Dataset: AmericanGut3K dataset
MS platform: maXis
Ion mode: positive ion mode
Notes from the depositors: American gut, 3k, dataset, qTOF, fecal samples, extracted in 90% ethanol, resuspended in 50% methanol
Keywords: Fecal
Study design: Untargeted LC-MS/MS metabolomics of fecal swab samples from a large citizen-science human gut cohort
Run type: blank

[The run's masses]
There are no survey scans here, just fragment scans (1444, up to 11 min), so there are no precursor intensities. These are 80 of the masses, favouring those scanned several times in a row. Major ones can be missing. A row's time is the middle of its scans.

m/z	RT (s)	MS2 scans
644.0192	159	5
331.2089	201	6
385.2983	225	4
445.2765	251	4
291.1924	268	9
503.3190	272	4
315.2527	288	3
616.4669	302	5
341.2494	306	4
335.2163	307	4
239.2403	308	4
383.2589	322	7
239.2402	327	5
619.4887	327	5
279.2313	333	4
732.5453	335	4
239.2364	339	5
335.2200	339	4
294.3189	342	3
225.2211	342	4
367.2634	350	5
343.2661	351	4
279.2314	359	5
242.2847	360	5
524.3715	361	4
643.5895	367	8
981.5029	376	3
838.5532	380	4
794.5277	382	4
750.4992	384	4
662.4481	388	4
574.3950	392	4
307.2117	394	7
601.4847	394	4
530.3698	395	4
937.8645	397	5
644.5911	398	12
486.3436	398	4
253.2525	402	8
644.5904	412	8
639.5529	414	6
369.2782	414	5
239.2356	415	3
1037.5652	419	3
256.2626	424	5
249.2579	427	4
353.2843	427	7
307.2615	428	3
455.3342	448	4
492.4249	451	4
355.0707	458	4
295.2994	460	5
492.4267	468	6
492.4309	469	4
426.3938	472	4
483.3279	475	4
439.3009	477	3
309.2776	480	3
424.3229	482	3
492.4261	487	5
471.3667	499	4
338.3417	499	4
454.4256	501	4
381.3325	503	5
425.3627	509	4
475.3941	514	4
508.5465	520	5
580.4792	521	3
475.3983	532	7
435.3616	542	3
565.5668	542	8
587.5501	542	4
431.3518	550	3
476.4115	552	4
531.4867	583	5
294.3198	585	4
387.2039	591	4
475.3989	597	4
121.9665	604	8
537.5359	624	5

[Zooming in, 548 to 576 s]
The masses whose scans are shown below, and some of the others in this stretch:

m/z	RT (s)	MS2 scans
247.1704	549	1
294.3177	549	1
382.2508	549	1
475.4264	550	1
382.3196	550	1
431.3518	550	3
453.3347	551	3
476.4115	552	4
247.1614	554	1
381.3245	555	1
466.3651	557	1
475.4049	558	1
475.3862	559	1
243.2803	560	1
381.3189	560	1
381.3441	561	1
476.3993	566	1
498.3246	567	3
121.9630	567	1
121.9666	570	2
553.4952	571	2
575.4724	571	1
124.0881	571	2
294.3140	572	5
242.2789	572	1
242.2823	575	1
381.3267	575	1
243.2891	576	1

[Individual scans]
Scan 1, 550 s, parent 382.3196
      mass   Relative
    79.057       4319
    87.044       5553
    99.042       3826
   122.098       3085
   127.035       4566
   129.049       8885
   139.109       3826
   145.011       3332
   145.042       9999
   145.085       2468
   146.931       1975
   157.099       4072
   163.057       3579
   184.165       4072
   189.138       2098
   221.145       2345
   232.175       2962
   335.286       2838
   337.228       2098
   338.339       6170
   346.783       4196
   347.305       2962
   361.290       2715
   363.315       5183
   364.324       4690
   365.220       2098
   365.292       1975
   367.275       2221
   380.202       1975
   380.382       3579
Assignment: Neutral losses: NH3 to 365.292. Small ions: 87.044 C4H7O2+. No confident formula. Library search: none.

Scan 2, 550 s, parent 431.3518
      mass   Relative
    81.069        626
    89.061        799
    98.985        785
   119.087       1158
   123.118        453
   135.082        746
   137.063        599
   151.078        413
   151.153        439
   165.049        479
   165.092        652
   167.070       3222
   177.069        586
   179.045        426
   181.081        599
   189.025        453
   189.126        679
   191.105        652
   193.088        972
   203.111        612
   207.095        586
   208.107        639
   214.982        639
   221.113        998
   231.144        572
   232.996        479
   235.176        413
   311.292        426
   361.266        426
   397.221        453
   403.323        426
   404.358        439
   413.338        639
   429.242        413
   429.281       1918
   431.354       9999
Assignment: Tentative composition C28H47O3+.

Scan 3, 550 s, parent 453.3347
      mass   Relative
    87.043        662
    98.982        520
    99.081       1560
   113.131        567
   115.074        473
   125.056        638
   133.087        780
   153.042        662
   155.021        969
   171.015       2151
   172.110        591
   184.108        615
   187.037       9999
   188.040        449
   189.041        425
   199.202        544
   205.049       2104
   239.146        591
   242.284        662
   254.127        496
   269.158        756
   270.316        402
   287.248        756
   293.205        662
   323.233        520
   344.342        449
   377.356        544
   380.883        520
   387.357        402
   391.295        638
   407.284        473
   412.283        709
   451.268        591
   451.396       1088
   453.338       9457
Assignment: Tentative composition C30H45O3+. This scan alone may not settle the call.

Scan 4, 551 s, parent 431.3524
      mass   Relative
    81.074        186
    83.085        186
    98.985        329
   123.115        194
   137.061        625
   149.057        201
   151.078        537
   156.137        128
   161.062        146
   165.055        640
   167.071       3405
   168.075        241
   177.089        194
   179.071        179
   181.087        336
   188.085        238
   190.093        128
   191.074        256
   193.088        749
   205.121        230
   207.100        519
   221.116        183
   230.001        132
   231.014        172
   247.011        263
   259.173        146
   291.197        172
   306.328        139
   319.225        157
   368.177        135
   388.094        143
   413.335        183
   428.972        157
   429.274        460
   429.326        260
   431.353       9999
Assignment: Composition C28H47O3+; not identified further. (p = 0.95). Class: Prenol lipids. This scan alone may not settle the call.
Annotated peaks:
  83.085 C6H11+
  165.055 C9H9O3+
  167.071 C9H11O3+
  205.121 C13H17O2+
  221.116 C13H17O3+
  319.225 C20H31O3+
  431.353 precursor

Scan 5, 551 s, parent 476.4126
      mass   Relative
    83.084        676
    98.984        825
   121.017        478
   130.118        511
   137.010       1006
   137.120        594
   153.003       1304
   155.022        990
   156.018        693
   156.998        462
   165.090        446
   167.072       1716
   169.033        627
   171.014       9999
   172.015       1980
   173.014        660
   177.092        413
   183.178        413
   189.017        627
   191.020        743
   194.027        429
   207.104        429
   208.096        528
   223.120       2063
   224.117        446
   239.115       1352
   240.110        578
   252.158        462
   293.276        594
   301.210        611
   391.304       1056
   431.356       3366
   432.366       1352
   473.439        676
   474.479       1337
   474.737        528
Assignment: Tentative composition C30H54NO3+. This scan alone may not settle the call.

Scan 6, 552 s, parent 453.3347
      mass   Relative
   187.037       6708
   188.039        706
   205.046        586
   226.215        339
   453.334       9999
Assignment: Composition C30H45O3+; not identified further. This scan alone may not settle the call.

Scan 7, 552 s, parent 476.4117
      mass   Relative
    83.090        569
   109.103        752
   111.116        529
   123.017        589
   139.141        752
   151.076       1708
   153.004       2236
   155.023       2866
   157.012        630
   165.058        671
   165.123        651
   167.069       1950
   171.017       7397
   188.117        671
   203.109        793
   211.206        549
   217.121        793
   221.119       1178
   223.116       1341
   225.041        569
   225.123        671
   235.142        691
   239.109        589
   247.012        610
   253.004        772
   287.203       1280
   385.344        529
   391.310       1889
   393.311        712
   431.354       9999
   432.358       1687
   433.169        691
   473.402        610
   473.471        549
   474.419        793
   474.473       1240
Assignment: Tentative composition C30H54NO3+. This scan alone may not settle the call.

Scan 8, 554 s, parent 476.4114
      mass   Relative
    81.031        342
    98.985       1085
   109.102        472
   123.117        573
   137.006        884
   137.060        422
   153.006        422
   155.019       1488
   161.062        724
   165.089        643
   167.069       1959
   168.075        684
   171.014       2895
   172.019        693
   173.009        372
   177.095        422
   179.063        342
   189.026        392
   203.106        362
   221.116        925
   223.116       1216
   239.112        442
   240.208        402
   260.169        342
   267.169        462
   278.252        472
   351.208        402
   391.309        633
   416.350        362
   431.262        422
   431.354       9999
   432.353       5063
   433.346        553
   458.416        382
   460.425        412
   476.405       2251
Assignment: Tentative composition C30H54NO3+. This scan alone may not settle the call. (p = 0.80).
Annotated peaks:
  109.102 C8H13+
  123.117 C9H15+
  137.060 C8H9O2+
  167.069 C9H11O3+
  221.116 C13H17O3+
  431.354 C28H47O3+ (loss of C2H7N)
  476.405 precursor

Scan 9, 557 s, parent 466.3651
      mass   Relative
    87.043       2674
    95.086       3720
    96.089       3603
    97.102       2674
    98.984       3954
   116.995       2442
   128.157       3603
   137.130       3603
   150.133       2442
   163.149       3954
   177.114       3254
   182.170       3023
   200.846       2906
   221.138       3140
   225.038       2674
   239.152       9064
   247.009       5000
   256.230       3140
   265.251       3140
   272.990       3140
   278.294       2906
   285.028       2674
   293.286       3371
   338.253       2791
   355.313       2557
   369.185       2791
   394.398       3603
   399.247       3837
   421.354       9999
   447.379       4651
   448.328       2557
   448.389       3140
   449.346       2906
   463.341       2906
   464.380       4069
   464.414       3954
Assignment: Small ions: 97.102 C7H13+, 95.086 C7H11+, 87.043 C4H7O2+. No confident formula. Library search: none.

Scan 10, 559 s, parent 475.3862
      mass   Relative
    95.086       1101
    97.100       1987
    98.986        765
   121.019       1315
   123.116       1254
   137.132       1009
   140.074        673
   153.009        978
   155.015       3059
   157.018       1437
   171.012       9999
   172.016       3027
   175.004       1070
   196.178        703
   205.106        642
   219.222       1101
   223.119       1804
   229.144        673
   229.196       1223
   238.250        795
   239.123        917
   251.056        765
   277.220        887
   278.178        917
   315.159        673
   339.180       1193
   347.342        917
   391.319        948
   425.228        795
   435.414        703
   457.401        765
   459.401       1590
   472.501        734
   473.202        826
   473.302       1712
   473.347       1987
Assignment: Small ions: 137.132 C10H17+, 123.116 C9H15+, 95.086 C7H11+. No confident formula. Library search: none.

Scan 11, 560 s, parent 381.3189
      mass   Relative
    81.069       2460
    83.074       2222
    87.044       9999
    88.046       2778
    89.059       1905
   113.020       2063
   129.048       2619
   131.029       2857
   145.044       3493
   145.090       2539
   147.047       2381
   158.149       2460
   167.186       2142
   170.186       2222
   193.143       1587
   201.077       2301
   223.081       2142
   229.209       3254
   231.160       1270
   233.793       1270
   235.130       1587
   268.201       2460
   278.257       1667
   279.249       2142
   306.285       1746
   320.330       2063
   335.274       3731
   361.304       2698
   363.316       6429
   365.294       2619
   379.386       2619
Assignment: Neutral losses: C2H5NO2 to 306.285. Small ions: 89.059 C4H9O2+, 87.044 C4H7O2+, 81.069 C6H9+. Possible markers: 89.059 (polyethylene glycol unit). No confident formula. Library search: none.

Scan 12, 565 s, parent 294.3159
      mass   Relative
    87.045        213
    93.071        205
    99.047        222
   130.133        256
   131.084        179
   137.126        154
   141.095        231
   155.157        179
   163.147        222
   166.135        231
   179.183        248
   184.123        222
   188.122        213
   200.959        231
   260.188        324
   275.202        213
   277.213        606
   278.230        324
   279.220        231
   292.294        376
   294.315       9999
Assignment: Tentative composition C20H40N+. This scan alone may not settle the call.

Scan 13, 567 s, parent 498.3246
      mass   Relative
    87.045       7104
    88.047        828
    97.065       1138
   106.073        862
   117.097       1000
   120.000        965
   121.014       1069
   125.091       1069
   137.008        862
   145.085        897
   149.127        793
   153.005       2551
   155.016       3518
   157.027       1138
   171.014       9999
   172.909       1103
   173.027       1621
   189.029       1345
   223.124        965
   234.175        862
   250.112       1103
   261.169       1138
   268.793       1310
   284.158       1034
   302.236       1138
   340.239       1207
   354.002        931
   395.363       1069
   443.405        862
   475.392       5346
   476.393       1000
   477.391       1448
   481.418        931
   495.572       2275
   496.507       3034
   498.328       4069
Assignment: Tentative composition C27H48NO5S+.

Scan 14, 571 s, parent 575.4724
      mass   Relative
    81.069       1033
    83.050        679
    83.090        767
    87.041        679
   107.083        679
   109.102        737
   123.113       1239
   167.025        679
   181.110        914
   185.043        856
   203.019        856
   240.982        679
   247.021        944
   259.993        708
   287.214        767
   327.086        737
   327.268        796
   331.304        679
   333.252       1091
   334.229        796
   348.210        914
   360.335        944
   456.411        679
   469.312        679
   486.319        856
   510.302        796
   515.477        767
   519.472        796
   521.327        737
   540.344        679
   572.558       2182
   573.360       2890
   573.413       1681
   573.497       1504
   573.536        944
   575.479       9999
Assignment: Small ions: 81.069 C6H9+. No confident formula. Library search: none.

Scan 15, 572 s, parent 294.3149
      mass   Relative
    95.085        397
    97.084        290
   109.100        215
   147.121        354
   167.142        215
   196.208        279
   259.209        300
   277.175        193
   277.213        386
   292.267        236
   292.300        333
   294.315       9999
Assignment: Tentative composition C20H40N+.

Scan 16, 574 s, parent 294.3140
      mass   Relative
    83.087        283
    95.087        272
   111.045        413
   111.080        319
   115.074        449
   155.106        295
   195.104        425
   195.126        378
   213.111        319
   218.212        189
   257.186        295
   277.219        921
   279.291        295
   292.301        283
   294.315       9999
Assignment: Tentative composition C20H40N+. This scan alone may not settle the call.

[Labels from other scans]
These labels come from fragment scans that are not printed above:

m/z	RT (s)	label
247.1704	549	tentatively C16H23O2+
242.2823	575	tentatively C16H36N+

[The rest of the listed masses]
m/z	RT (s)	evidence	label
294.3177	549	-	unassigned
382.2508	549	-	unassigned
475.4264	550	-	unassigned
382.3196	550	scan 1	unassigned
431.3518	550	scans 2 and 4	tentatively C28H47O3+
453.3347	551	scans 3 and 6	tentatively C30H45O3+
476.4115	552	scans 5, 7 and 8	tentatively C30H54NO3+
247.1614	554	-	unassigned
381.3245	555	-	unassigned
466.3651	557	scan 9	unassigned
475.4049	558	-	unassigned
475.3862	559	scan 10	unassigned
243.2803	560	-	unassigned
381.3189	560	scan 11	unassigned
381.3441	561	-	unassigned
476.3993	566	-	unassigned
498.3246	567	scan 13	tentatively C27H48NO5S+
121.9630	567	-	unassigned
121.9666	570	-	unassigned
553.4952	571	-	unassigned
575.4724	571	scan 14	unassigned
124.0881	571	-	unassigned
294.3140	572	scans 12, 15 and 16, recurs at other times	tentatively C20H40N+ (perhaps background, or a peak's tail)
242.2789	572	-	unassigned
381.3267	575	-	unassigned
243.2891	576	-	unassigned